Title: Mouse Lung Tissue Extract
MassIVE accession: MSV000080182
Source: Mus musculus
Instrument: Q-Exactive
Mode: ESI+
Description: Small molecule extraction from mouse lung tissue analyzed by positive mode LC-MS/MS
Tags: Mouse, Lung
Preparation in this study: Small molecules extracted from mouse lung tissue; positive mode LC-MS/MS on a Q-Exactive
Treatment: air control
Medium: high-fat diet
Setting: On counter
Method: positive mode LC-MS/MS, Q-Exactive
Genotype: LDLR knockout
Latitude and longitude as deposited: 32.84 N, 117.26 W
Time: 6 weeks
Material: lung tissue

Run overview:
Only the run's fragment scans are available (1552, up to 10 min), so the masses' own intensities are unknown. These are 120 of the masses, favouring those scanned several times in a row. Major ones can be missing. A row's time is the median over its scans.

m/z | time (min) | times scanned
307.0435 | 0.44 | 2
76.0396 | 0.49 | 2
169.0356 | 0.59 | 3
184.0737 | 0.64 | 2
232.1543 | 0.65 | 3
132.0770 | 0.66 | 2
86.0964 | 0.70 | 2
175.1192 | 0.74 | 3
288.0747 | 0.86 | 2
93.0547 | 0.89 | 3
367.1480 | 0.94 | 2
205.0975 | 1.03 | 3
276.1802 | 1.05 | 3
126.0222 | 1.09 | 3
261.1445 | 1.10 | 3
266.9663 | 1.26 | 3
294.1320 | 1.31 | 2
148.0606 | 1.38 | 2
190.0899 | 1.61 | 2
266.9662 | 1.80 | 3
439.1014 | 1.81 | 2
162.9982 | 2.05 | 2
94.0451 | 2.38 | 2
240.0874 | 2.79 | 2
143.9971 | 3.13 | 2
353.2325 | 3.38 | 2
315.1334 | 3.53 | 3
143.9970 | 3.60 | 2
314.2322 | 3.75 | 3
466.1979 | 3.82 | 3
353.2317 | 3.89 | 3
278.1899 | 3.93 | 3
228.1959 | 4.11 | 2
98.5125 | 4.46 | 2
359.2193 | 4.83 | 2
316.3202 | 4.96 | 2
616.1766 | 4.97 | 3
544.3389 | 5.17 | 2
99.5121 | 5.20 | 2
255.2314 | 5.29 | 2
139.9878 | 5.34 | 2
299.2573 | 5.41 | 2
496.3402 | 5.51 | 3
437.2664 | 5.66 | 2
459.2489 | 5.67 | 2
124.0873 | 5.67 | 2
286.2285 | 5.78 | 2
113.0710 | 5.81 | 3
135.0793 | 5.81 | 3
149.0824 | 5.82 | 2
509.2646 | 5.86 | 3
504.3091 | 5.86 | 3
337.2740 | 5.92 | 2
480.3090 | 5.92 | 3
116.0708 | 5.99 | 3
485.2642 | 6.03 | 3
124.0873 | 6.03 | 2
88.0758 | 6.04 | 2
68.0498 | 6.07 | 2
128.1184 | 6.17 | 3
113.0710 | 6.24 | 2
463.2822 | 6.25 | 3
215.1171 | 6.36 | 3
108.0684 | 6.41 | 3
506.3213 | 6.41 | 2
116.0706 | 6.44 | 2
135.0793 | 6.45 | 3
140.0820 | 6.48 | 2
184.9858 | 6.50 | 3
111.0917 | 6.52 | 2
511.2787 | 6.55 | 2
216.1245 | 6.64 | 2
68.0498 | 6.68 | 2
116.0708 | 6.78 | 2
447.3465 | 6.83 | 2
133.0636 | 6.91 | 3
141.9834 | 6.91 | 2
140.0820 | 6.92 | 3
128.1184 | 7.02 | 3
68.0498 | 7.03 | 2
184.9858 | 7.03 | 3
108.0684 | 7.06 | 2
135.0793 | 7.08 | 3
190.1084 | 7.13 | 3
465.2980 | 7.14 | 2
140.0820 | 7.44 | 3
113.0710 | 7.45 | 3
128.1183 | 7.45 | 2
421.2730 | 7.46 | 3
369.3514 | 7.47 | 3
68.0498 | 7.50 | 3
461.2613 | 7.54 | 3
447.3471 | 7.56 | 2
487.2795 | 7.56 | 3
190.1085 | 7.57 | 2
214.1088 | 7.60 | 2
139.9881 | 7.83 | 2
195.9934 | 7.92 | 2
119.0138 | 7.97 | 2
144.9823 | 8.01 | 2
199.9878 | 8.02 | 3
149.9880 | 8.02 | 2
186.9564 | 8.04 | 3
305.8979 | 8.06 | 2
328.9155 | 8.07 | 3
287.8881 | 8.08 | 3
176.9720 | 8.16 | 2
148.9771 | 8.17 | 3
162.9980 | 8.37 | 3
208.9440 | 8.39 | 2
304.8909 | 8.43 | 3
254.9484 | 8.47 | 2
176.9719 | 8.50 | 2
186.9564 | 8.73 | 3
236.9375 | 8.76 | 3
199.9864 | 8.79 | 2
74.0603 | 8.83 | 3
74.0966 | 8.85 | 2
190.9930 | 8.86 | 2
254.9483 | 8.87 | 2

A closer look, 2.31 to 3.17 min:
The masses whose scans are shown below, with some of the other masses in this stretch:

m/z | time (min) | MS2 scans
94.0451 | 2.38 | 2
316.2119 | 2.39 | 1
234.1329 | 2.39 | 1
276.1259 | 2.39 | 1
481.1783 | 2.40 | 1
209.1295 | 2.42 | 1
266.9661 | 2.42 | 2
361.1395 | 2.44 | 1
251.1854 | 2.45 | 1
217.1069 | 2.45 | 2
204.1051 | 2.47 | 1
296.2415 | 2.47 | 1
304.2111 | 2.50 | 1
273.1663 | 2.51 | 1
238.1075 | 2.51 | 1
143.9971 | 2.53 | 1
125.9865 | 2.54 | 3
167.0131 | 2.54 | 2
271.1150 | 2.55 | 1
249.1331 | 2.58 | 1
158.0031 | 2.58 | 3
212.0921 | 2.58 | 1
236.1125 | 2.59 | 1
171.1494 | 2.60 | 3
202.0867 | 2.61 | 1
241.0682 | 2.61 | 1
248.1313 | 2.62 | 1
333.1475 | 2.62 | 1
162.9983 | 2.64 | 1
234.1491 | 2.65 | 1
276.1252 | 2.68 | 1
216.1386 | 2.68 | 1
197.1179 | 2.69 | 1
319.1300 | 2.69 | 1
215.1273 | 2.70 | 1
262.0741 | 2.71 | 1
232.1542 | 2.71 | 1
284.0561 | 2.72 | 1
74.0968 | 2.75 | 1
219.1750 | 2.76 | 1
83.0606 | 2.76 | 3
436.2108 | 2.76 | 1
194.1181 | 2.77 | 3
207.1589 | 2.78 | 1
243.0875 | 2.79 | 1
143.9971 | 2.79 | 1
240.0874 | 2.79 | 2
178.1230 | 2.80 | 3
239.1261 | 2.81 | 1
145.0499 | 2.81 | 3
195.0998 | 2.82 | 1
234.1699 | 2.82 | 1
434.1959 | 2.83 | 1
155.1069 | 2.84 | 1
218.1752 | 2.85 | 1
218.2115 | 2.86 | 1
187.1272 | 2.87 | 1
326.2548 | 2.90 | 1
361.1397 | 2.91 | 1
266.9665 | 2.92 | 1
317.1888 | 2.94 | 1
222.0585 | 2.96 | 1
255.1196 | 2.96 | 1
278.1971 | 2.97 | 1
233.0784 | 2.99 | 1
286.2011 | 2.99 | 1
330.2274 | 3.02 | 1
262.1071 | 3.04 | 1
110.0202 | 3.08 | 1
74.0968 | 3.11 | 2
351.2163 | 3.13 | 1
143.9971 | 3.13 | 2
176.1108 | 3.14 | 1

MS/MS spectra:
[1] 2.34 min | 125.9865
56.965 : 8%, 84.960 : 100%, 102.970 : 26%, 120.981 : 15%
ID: Likely calcium adduct ion: CaC3H4NO2+. Confidence 0.65.

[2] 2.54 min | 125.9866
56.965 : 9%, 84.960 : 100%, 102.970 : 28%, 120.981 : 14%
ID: Likely calcium adduct ion: CaC3H4NO2+. Confidence 0.65.

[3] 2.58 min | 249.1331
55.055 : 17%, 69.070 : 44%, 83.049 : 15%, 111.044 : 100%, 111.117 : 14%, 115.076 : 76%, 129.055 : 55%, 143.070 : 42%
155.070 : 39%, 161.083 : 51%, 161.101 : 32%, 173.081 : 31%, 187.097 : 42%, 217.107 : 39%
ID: Likely formula C11H20O6 ([M+H]+, ion C11H21O6+). Confidence 0.91.
Peak assignments:
- 55.055 C4H7+ (C7H14O6 lost)
- 69.070 C5H9+ (C6H12O6 lost)
- 83.049 C5H7O+ (C6H14O5 lost)
- 111.044 C6H7O2+
- 111.117 C8H15+ (C3H6O6 lost)
- 115.076 C6H11O2+ (C5H10O4 lost)
- 129.055 C6H9O3+ (C5H12O3 lost)
- 143.070 C7H11O3+ (C4H10O3 lost)
- 155.070 C8H11O3+
- 173.081 C8H13O4+ (C3H8O2 lost)
- 187.097 C9H15O4+ (C2H6O2 lost)
- 217.107 C10H17O5+ (CH4O lost)
Chance of each structure for C11H20O6 [M+H]+:
- 6-O-[2-(2-hydroxyethoxy)ethyl] 1-O-methyl hexanedioate, COC(=O)CCCCC(=O)OCCOCCO (in silico), p=0.07
- O=C(O)CCCCCC(=O)OCCOCCO (in silico), p=0.04
- COCCOC(=O)CCCCC(=O)OCCO (in silico), p=0.03
- none of these, p=0.86

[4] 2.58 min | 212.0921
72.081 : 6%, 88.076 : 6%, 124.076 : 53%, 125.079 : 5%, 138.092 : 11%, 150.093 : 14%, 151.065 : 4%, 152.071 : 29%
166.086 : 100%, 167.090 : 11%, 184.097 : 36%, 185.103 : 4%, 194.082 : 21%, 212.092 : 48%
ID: Likely formula C10H13NO4 ([M+H]+, ion C10H14NO4+). Confidence 0.86.
Peak assignments:
- 72.081 C4H10N+ (C6H4O4 lost)
- 88.076 C4H10NO+ (C6H4O3 lost)
- 124.076 C7H10NO+ (C3H4O3 lost)
- 138.092 C8H12NO+ (C2H2O3 lost)
- 152.071 C8H10NO2+ (C2H4O2 lost)
- 166.086 C9H12NO2+ (CH2O2 lost)
- 184.097 C9H14NO3+ (CO lost)
- 194.082 C10H12NO3+ (H2O lost)
- 212.092 C10H14NO4+ precursor

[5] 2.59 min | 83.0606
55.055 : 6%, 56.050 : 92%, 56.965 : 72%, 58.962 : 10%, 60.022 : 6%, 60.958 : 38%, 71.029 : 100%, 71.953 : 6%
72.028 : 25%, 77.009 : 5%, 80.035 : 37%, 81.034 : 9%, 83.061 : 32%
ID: Best ion formula, uncertain: C4H7N2+. This spectrum alone may not be enough to confirm it. Some main peaks are unassigned, so the spectrum may be mixed.

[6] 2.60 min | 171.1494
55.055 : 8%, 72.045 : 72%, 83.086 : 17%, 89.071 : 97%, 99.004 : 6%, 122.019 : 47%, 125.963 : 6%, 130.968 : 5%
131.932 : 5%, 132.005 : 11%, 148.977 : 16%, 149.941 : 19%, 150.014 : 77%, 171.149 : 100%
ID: Tentatively 3-Cyclohexyl-1,1-dimethylurea, CN(C)C(=O)NC1CCCCC1 (C9H18N2O, [M+H]+). Confidence 0.62.
Peak assignments:
- 55.055 C4H7+ (C5H12N2O lost)
- 72.045 C3H6NO+ (C6H13N lost)
- 83.086 C6H11+ (C3H8N2O lost)
- 89.071 C3H9N2O+ (C6H10 lost)
- 171.149 C9H19N2O+ precursor
Chance of each structure for C9H18N2O [M+H]+:
- 3-Cyclohexyl-1,1-dimethylurea, CN(C)C(=O)NC1CCCCC1, p=0.62
- none of these, p=0.38

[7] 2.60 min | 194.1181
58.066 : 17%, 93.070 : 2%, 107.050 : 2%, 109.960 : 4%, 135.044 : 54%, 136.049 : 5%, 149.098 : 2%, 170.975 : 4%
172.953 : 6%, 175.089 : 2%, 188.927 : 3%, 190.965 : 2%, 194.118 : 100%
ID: The ion is C11H16NO2+. Confidence 0.99.
Peak assignments:
- 58.066 C3H8N+ (C8H8O2 lost)
- 135.044 C8H7O2+ (C3H9N lost)
- 194.118 C11H16NO2+ precursor
Chance of each structure for C11H16NO2 [M]+:
- (4-carboxyphenyl)methyl-trimethylazanium, C[N+](C)(C)Cc1ccc(C(=O)O)cc1, p=0.15
- C[N+](C)(C)CC(=O)c1ccc(O)cc1 (in silico), p=0.07
- none of these, p=0.78

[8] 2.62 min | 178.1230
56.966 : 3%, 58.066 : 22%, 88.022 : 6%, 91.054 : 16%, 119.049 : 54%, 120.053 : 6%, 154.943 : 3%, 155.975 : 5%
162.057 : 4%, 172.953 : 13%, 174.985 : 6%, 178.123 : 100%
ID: The ion is C11H16NO+. This scan alone may not settle the call. Confidence 0.96.
Peak assignments:
- 58.066 C3H8N+ (C8H8O lost)
- 91.054 C7H7+ (C4H9NO lost)
- 119.049 C8H7O+ (C3H9N lost)
- 178.123 C11H16NO+ precursor
Chance of each structure for C11H16NO [M]+:
- (2-formylphenyl)methyl-trimethylazanium, C[N+](C)(C)Cc1ccccc1C=O, p=0.25
- (3-formylphenyl)methyl-trimethylazanium, C[N+](C)(C)Cc1cccc(C=O)c1, p=0.20
- trimethyl(phenacyl)azanium, C[N+](C)(C)CC(=O)c1ccccc1, p=0.09
- none of these, p=0.46

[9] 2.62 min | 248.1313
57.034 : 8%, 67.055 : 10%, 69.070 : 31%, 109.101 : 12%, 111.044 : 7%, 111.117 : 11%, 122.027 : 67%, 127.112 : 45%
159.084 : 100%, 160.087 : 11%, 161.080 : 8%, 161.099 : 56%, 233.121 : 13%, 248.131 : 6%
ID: Likely formula C11H21NO3S ([M+H]+, ion C11H22NO3S+). Confidence 0.93. Likely class: Carboxylic acids and derivatives.
Peak assignments:
- 57.034 C3H5O+ (C8H17NO2S lost)
- 67.055 C5H7+ (C6H15NO3S lost)
- 69.070 C5H9+ (C6H13NO3S lost)
- 109.101 C8H13+ (C3H9NO3S lost)
- 111.044 C6H7O2+
- 111.117 C8H15+ (C3H7NO3S lost)
- 122.027 C3H8NO2S+ (C8H14O lost)
- 127.112 C8H15O+ (C3H7NO2S lost)
- 159.084 C8H15OS+ (C3H7NO2 lost)
- 161.099 C8H17OS+ (C3H5NO2 lost)
- 248.131 C11H22NO3S+ precursor
Chance of each structure for C11H21NO3S [M+H]+:
- CCCCCC(=O)CCSCC(N)C(=O)O (in silico), p=0.16
- none of these, p=0.84

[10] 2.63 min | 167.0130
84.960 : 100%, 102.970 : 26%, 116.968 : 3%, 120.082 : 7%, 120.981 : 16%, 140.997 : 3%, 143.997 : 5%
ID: Likely inorganic or metal-containing ion. Confidence 0.80.

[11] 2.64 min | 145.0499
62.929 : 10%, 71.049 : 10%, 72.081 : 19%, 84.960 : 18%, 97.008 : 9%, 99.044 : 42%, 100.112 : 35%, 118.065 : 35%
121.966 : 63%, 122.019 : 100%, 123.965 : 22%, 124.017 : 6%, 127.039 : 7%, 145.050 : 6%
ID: The ion is C6H9O4+. Some main peaks are unassigned, so the spectrum may be mixed.

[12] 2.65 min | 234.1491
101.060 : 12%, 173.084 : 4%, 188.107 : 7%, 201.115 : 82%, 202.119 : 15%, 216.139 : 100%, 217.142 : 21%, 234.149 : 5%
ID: The ion is C14H20NO2+. Confidence 1.00. Likely class: Indoles and derivatives.
Peak assignments:
- 101.060 C5H9O2+ (C9H11N lost)
- 188.107 C12H14NO+ (C2H6O lost)
- 201.115 C13H15NO+•
- 216.139 C14H18NO+ (H2O lost)
- 234.149 C14H20NO2+ precursor

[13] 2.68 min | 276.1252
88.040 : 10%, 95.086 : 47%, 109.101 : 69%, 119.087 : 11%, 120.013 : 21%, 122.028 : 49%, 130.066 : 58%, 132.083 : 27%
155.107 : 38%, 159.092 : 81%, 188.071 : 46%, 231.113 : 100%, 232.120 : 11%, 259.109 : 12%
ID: Best ion formula, uncertain: C12H22NO4S+. This scan alone may not settle the call.

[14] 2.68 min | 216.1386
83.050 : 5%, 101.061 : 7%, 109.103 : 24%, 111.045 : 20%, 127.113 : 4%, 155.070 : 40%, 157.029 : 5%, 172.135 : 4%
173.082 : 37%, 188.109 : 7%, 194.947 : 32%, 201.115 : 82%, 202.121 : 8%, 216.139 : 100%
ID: The ion is C14H18NO+. This scan alone may not settle the call.

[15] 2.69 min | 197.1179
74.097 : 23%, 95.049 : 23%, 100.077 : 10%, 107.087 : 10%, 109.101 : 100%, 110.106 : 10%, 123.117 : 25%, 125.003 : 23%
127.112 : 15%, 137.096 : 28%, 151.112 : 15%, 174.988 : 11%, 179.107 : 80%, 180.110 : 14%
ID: Best ion formula, uncertain: C11H17O3+. Confidence 0.89.
Peak assignments:
- 95.049 C6H7O+ (C5H10O2 lost)
- 107.087 C8H11+ (C3H6O3 lost)
- 109.101 C8H13+ (C3H4O3 lost)
- 123.117 C9H15+ (C2H2O3 lost)
- 127.112 C8H15O+ (C3H2O2 lost)
- 137.096 C9H13O+ (C2H4O2 lost)
- 151.112 C10H15O+ (CH2O2 lost)
- 179.107 C11H15O2+ (H2O lost)

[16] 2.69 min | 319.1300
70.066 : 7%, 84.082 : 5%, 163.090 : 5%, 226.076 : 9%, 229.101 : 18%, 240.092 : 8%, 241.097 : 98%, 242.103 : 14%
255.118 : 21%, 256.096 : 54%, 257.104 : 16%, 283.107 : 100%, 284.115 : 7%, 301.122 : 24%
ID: Likely formula C16H18N2O5 ([M+H]+, ion C16H19N2O5+). Confidence 0.97.
Peak assignments:
- 70.066 C4H8N+
- 84.082 C5H10N+
- 241.097 C14H13N2O2+ (C2H6O3 lost)
- 256.096 C15H14NO3+ (CH5NO2 lost)
- 257.104 C15H15NO3+•
- 283.107 C16H15N2O3+ (2 H2O lost)
Chance of each structure for C16H18N2O5 [M+H]+:
- C=CC1=C(C)C(=O)NC1(O)C=C1NC(=O)C(CCC(=O)O)=C1C, p=0.19
- C=CC1=C(C)C(=O)NC1=CC1(O)NC(=O)C(CCC(=O)O)=C1C, p=0.08
- C=CC1=C(C)C(O)(C=C2NC(=O)C(CCC(=O)O)=C2C)NC1=O, p=0.06
- none of these, p=0.67

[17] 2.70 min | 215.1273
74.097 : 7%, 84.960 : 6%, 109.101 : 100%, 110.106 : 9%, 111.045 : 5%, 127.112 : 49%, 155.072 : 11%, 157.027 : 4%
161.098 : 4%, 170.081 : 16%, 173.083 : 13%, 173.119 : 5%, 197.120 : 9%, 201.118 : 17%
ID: The ion is C11H19O4+. Another ion of the same compound would help confirm this. Confidence 0.97.
Peak assignments:
- 109.101 C8H13+ (C3H6O4 lost)
- 111.045 C6H7O2+ (C5H12O2 lost)
- 127.112 C8H15O+ (C3H4O3 lost)

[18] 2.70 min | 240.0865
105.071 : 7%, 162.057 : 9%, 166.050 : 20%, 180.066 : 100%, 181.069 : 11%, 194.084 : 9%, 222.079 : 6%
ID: The ion is C11H14NO5+. This scan alone may not settle the call. Confidence 0.97.
Peak assignments:
- 105.071 C8H9+ (C3H5NO5 lost)
- 166.050 C8H8NO3+ (C3H6O2 lost)
- 180.066 C9H10NO3+ (C2H4O2 lost)

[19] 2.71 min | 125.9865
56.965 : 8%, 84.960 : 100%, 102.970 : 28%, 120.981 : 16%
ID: Likely calcium adduct ion: CaC3H4NO2+. Confidence 0.65.

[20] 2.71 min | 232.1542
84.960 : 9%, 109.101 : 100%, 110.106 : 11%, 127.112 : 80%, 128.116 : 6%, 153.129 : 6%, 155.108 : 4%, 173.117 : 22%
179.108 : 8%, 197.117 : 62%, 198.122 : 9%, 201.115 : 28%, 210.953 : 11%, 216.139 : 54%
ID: The ion is C11H22NO4+. Another ion of the same compound would help confirm this. Confidence 0.92.
Peak assignments:
- 109.101 C8H13+ (C3H9NO4 lost)
- 127.112 C8H15O+ (C3H7NO3 lost)
- 155.108 C9H15O2+ (C2H7NO2 lost)
- 173.117 C9H17O3+ (C2H5NO lost)
- 179.108 C11H15O2+ (2 H2O + NH3 lost)
- 197.117 C11H17O3+ (H2O + NH3 lost)

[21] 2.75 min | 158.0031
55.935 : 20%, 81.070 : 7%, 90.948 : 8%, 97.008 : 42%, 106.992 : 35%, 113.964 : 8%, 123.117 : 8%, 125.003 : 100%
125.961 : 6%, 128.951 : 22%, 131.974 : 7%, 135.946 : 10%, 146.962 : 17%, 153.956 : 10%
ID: No annotation.

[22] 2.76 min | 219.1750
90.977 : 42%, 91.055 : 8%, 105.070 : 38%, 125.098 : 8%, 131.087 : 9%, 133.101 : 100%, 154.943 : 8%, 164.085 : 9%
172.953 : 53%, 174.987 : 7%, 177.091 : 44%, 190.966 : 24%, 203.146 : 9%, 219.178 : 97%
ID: Small ions: 133.101 C10H13+, 131.087 C10H11+, 105.070 C8H9+, 91.055 C7H7+.

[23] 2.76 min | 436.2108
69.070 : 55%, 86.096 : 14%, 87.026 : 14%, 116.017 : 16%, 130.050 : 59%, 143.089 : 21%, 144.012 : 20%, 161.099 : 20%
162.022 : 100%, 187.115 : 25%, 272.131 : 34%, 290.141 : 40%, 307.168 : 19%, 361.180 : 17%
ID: Likely formula C18H33N3O7S ([M+H]+, ion C18H34N3O7S+). Confidence 0.99. Likely class: Carboxylic acids and derivatives.
Peak assignments:
- 69.070 C5H9+
- 86.096 C5H12N+
- 87.026 C4H7S+
- 116.017 C4H6NOS+
- 130.050 C5H8NO3+
- 143.089 C8H15S+
- 144.012 C5H6NO2S+
- 161.099 C8H17OS+
- 162.022 C5H8NO3S+
- 187.115 C10H19OS+
- 272.131 C13H22NO3S+ (C5H12N2O4 lost)
- 307.168 C13H27N2O4S+ (C5H7NO3 lost)
- 361.180 C16H29N2O5S+ (C2H5NO2 lost)

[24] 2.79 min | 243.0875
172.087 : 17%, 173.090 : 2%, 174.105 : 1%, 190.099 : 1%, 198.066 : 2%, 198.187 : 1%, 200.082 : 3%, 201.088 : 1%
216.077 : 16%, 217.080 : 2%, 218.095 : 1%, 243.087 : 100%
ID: lumichrome, C12H10N4O2, [M+H]+, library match (level 2). SMILES Cc1cc2nc3nc(O)nc(O)c3nc2cc1C No standard was run, so an isomer is possible. Belongs to Organoheterocyclic compounds > Pteridines and derivatives.
Peak assignments:
- 172.087 C10H10N3+ (C2HNO2 lost)
- 198.066 C11H8N3O+ (CH3NO lost)
- 200.082 C11H10N3O+ (HNCO lost)
- 216.077 C11H10N3O2+ (HCN lost)
- 243.087 C12H11N4O2+ precursor

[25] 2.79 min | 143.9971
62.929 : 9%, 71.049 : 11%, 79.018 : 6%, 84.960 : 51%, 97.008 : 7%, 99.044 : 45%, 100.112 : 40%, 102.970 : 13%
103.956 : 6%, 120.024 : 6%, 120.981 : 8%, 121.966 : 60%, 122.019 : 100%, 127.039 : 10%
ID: Small ions: 79.018 C5H3O+.

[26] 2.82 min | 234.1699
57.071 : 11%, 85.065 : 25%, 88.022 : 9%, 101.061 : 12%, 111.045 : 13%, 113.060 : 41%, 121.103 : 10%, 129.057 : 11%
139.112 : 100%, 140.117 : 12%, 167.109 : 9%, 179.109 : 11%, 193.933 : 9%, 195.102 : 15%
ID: Likely formula C11H20O4 ([M+NH4]+, ion C11H24NO4+). Confidence 0.95.
Peak assignments:
- 57.071 C4H9+ (C7H15NO4 lost)
- 85.065 C5H9O+ (C6H15NO3 lost)
- 101.061 C5H9O2+ (C6H15NO2 lost)
- 111.045 C6H7O2+
- 113.060 C6H9O2+
- 139.112 C9H15O+

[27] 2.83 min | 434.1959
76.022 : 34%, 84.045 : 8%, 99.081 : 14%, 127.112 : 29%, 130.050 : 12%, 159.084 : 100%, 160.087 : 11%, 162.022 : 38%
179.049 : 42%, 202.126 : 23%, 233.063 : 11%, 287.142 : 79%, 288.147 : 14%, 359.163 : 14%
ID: Likely formula C18H31N3O7S ([M+H]+, ion C18H32N3O7S+). Confidence 0.98. Likely class: Carboxylic acids and derivatives.
Peak assignments:
- 76.022 C2H6NS+
- 84.045 C4H6NO+
- 99.081 C6H11O+
- 127.112 C8H15O+
- 130.050 C5H8NO3+
- 159.084 C8H15OS+
- 162.022 C5H8NO3S+
- 202.126 C10H20NOS+
- 233.063 C13H13O2S+
- 287.142 C13H23N2O3S+ (C5H9NO4 lost)
- 359.163 C16H27N2O5S+ (C2H5NO2 lost)
Chance of each structure for C18H31N3O7S [M+H]+:
- CCCCCC(=O)CCSCC(NC(=O)CCC(N)C(=O)O)C(=O)NCC(=O)O (in silico), p=0.21
- none of these, p=0.79

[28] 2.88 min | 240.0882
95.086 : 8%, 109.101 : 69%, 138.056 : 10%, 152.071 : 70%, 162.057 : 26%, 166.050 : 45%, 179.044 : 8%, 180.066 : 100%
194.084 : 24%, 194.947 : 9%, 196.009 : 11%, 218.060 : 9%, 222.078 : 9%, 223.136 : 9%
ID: The ion is C11H14NO5+. Confidence 0.99.
Peak assignments:
- 95.086 C7H11+ (C4H3NO5 lost)
- 109.101 C8H13+ (C3HNO5 lost)
- 152.071 C8H10NO2+ (C3H4O3 lost)
- 166.050 C8H8NO3+ (C3H6O2 lost)
- 180.066 C9H10NO3+ (C2H4O2 lost)
- 222.078 C11H12NO4+ (H2O lost)

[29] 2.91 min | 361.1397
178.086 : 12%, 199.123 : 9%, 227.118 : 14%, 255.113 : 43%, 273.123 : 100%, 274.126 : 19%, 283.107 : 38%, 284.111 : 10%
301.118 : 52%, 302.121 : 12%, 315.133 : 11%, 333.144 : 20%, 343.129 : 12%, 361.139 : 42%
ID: Likely formula C18H20N2O6 ([M+H]+, ion C18H21N2O6+). Confidence 0.97.
Peak assignments:
- 178.086 C10H12NO2+ (C8H9NO4 lost)
- 199.123 C13H15N2+ (C5H6O6 lost)
- 227.118 C14H15N2O+ (C4H6O5 lost)
- 255.113 C15H15N2O2+ (C3H6O4 lost)
- 273.123 C15H17N2O3+ (C3H4O3 lost)
- 283.107 C16H15N2O3+ (C2H6O3 lost)
- 301.118 C16H17N2O4+ (C2H4O2 lost)
- 315.133 C17H19N2O4+ (CH2O2 lost)
- 333.144 C17H21N2O5+ (CO lost)
- 343.129 C18H19N2O5+ (H2O lost)
- 361.139 C18H21N2O6+ precursor
Chance of each structure for C18H20N2O6 [M+H]+:
- CC1=C(CCC(=O)O)C(=Cc2[nH]c(C=O)c(C)c2CCC(=O)O)NC1=O (in silico), p=0.09
- Cc1c(-c2[nH]c(C=O)c(CCC(=O)O)c2C)[nH]c(C=O)c1CCC(=O)O (in silico), p=0.03
- Cc1c(C=O)[nH]c(-c2[nH]c(C=O)c(C)c2CCC(=O)O)c1CCC(=O)O (in silico), p=0.03
- none of these, p=0.85

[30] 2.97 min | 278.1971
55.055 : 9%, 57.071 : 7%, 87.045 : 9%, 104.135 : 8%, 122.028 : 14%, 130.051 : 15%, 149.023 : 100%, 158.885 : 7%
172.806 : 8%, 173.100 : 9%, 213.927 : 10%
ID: Small ions: 87.045 C4H7O2+, 57.071 C4H9+, 55.055 C4H7+.

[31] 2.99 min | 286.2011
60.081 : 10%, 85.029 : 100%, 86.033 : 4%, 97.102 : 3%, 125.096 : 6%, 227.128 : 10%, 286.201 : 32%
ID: The ion is C15H28NO4+. Confidence 1.00. Likely class: Fatty Acyls.
Peak assignments:
- 60.081 C3H10N+
- 85.029 C4H5O2+
- 125.096 C8H13O+ (C7H15NO3 lost)
- 227.128 C12H19O4+ (C3H9N lost)
- 286.201 C15H28NO4+ precursor

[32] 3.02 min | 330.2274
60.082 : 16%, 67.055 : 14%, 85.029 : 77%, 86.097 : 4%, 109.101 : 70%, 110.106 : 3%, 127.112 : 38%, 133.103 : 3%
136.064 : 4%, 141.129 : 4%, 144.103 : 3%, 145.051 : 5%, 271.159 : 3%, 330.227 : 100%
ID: Lipid: CAR 10:1;O (C17H31NO5, [M+H]+). Only the carbons, unsaturation and extra oxygens of the chain are known.
Peak assignments:
- 60.082 C3H10N+
- 67.055 C5H7+
- 85.029 C4H5O2+
- 86.097 C5H12N+
- 109.101 C8H13+
- 127.112 C8H15O+
- 144.103 C7H14NO2+ (C10H18O3 lost)
- 330.227 C17H32NO5+ precursor

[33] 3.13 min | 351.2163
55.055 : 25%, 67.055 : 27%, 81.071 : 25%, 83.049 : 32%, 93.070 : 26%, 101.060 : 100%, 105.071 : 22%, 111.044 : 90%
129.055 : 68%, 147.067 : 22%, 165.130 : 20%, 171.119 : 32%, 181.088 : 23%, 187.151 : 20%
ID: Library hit: CCC=CCC(O)C=CC1C(O)CC2OC(=CCCCC(=O)O)CC21; C20H30O5; [M+H]+. Belongs to Organic acids and derivatives > Hydroxy acids and derivatives.
Peak assignments:
- 55.055 C4H7+ (*C=CCC)
- 67.055 C5H7+
- 81.071 C6H9+
- 83.049 C5H7O+
- 93.070 C7H9+
- 101.060 C5H9O2+
- 105.071 C8H9+
- 111.044 C6H7O2+
- 129.055 C6H9O3+

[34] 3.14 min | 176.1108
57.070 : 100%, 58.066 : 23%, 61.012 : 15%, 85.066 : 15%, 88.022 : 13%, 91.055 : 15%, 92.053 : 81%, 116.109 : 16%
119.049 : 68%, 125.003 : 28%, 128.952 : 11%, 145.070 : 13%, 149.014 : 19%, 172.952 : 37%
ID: Likely formula C8H17NOS ([M+H]+, ion C8H18NOS+). Confidence 0.96.
Peak assignments:
- 57.070 C4H9+ (C4H9NOS lost)
- 58.066 C3H8N+ (C5H10OS lost)
- 61.012 C2H5S+ (C6H13NO lost)
- 85.066 C5H9O+ (C3H9NS lost)
- 88.022 C3H6NS+ (C5H12O lost)
- 91.055 C7H7+
- 92.053 C3H10NS+ (C5H8O lost)
Chance of each structure for C8H17NOS [M+H]+:
- N-methyl-N-(2-sulfanylethyl)pentanamide, CCCCC(=O)N(C)CCS, p=0.09
- CCC(C)C(=O)N(C)CCS (in silico), p=0.05
- none of these, p=0.86

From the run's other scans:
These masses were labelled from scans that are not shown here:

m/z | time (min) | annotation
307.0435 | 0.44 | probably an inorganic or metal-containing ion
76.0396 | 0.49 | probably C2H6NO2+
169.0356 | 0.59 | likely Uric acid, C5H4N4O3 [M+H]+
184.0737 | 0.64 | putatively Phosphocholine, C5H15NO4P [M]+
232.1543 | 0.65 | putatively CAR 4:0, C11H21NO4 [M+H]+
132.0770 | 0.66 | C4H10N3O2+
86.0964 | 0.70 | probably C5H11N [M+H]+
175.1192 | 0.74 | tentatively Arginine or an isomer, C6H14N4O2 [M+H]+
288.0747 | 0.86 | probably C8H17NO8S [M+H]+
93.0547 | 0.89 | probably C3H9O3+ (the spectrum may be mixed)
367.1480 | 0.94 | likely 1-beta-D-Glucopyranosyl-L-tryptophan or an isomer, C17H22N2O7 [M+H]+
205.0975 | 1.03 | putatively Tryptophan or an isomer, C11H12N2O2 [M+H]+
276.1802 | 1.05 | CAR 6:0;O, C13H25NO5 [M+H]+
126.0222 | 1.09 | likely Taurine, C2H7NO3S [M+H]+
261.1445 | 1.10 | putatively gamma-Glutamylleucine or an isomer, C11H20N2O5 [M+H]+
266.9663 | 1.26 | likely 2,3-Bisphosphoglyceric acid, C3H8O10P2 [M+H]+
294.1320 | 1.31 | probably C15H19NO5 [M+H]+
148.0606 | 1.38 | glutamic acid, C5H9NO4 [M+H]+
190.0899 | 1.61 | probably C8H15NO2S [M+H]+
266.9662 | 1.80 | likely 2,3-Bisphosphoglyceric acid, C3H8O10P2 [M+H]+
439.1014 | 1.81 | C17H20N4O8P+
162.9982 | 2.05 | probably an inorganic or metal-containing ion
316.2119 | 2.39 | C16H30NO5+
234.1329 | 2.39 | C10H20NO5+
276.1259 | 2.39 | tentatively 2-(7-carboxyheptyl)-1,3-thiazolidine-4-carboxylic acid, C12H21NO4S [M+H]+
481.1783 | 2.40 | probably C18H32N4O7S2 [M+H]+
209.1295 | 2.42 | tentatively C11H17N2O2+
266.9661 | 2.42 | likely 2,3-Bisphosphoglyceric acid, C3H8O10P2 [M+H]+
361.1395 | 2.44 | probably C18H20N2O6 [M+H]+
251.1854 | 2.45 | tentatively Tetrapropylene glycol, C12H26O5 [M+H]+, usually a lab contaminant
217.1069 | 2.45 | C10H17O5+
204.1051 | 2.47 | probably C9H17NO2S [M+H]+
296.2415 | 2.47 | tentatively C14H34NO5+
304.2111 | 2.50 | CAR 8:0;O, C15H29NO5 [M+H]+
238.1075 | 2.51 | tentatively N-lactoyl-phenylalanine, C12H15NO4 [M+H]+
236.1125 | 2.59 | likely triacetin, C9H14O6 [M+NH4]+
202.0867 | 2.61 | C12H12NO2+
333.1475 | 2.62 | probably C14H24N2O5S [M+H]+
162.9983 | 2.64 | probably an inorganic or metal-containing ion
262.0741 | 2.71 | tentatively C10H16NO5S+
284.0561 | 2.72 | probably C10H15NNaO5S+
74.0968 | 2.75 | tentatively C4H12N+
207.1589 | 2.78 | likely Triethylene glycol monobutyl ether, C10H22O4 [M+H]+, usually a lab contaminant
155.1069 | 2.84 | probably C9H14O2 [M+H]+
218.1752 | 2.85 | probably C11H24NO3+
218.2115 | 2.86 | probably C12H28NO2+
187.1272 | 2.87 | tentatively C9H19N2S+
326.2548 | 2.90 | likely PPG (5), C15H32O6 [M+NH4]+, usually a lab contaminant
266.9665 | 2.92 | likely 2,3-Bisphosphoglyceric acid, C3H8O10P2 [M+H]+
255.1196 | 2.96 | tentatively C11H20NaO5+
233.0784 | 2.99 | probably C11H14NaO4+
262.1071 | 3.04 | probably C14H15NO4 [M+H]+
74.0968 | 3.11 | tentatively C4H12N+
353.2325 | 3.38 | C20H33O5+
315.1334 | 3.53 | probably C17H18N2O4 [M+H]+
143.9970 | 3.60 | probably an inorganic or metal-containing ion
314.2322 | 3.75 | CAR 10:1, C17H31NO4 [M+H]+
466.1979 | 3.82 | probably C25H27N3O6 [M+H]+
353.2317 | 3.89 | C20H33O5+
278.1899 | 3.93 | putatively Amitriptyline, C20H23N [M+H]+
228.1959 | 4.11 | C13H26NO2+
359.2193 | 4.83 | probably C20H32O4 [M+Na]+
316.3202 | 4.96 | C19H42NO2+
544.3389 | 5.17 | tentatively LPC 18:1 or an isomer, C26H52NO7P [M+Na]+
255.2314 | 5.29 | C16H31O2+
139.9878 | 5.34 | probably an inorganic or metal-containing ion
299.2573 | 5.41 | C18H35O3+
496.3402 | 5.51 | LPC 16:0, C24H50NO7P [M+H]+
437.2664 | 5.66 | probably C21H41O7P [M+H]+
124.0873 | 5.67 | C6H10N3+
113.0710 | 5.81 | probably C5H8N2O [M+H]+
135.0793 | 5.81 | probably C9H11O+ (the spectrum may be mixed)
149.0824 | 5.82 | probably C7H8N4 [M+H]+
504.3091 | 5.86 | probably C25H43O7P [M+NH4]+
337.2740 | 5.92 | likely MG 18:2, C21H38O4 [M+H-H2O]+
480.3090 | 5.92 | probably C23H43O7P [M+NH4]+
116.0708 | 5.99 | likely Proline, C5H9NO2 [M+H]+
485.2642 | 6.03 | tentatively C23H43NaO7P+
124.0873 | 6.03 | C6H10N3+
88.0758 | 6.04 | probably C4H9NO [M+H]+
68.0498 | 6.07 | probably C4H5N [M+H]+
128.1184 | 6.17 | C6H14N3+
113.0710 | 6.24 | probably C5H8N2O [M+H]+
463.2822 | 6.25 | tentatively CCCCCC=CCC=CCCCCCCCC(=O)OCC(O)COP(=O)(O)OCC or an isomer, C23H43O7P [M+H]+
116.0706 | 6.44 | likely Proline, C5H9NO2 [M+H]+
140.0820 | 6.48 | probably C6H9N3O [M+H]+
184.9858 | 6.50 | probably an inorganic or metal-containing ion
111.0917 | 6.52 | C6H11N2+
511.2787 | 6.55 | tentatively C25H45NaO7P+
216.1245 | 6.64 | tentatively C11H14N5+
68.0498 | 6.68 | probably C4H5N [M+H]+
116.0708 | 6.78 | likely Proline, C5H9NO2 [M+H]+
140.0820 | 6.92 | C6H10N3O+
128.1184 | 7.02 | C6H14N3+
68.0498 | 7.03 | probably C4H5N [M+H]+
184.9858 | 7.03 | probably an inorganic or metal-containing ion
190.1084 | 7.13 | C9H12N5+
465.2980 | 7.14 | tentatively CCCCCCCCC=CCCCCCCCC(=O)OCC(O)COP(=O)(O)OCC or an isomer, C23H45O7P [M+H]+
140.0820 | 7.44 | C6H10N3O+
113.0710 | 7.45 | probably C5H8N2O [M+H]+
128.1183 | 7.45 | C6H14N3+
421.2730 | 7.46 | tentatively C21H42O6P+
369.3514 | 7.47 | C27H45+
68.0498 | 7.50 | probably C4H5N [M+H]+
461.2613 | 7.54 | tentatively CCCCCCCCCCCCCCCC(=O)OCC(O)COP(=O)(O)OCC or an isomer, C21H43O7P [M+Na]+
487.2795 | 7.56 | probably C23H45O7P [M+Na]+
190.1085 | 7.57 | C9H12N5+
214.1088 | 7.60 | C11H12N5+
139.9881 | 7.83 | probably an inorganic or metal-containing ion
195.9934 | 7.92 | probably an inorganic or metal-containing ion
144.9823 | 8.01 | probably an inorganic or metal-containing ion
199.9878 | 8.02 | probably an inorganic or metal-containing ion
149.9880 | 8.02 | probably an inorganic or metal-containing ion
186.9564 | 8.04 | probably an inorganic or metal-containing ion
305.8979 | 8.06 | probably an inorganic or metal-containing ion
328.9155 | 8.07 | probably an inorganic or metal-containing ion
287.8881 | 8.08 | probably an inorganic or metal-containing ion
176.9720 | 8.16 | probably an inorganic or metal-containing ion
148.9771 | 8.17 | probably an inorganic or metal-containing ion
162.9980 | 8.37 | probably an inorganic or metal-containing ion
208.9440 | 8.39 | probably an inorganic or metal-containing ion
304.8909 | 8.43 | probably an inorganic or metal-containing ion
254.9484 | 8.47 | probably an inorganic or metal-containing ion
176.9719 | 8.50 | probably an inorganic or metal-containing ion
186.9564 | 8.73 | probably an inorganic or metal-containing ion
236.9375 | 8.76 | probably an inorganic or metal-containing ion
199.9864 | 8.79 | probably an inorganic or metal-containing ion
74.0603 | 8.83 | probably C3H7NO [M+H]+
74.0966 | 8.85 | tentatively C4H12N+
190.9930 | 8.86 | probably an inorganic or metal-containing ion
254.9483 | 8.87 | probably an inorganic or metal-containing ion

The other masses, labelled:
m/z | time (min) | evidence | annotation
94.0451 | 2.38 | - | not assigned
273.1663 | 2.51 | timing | probably [M+Na]+ of the molecule that gives 251.1854 (tentatively Tetrapropylene glycol), usually a lab contaminant
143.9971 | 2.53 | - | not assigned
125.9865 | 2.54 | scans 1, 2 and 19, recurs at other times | probably a calcium adduct ion (perhaps background, or a peak's tail)
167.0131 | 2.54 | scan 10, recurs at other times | probably an inorganic or metal-containing ion (perhaps background, or a peak's tail)
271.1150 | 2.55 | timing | probably [M+Na]+ of the molecule that gives 249.1331 (C11H20O6)
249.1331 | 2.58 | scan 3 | probably C11H20O6 [M+H]+
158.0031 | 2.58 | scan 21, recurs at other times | not assigned (perhaps background, or a peak's tail)
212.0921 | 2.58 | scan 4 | probably C10H13NO4 [M+H]+
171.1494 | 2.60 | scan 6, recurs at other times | tentatively 3-Cyclohexyl-1,1-dimethylurea, C9H18N2O [M+H]+ (perhaps background, or a peak's tail)
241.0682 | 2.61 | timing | probably [M+Na]+ of the molecule that gives 236.1125 (likely triacetin)
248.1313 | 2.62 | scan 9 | probably C11H21NO3S [M+H]+
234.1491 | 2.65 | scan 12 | C14H20NO2+
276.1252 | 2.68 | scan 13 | tentatively C12H22NO4S+
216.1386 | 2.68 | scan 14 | probably C14H18NO+
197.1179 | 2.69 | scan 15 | tentatively C11H17O3+
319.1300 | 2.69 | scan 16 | probably C16H18N2O5 [M+H]+
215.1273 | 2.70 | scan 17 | probably C11H19O4+
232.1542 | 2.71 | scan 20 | probably C11H22NO4+
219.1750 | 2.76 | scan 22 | not assigned
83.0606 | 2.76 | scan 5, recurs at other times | tentatively C4H7N2+ (the spectrum may be mixed) (perhaps background, or a peak's tail)
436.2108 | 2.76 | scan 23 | probably C18H33N3O7S [M+H]+
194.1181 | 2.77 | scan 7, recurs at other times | C11H16NO2+ (perhaps background, or a peak's tail)
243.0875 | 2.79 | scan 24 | putatively lumichrome, C12H10N4O2 [M+H]+
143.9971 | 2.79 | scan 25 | not assigned
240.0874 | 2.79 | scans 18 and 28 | probably C11H14NO5+
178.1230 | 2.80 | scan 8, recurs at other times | probably C11H16NO+ (perhaps background, or a peak's tail)
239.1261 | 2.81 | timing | probably [M+Na]+ of the molecule that gives 234.1699 (C11H20O4)
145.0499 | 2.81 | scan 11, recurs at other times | probably C6H9O4+ (the spectrum may be mixed) (perhaps background, or a peak's tail)
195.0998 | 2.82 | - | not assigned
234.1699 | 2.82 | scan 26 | probably C11H20O4 [M+NH4]+
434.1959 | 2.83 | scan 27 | probably C18H31N3O7S [M+H]+
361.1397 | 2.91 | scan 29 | probably C18H20N2O6 [M+H]+
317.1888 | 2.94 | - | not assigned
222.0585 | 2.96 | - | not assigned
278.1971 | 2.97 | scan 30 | not assigned
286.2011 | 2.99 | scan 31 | C15H28NO4+
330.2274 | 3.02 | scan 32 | CAR 10:1;O, C17H31NO5 [M+H]+
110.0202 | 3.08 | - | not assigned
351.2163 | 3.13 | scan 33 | putatively CCC=CCC(O)C=CC1C(O)CC2OC(=CCCCC(=O)O)CC21, C20H30O5 [M+H]+
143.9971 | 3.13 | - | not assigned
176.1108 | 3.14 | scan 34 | probably C8H17NOS [M+H]+
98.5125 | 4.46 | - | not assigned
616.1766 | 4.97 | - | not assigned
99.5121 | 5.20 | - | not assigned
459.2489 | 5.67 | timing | probably [M+Na]+ of the molecule that gives 437.2664 (C21H41O7P)
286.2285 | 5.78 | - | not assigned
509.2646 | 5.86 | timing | probably [M+Na]+ of the molecule that gives 504.3091 (C25H43O7P)
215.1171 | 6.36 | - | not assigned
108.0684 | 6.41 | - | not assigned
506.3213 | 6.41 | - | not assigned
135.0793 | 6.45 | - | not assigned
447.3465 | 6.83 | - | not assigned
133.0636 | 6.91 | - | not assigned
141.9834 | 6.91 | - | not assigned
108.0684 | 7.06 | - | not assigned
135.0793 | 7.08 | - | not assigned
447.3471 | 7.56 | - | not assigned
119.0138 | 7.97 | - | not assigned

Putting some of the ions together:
- At 2.45 min, 2 masses probably come from one molecule, tentatively Tetrapropylene glycol (C12H26O5), usually a lab contaminant: 251.1854 [M+H]+ and 273.1663 [M+Na]+.
- At 2.58 min, 2 masses probably come from one molecule, C11H20O6: 249.1331 [M+H]+ and 271.1150 [M+Na]+.
- At 2.59 min, 2 masses probably come from one molecule, likely triacetin (C9H14O6): 236.1125 [M+NH4]+ and 241.0682 [M+Na]+.
- At 2.82 min, 2 masses probably come from one molecule, C11H20O4: 234.1699 [M+NH4]+ and 239.1261 [M+Na]+.
- At 5.66 min, 2 masses probably come from one molecule, C21H41O7P: 437.2664 [M+H]+ and 459.2489 [M+Na]+.
- At 5.86 min, 2 masses probably come from one molecule, C25H43O7P: 504.3091 [M+NH4]+ and 509.2646 [M+Na]+.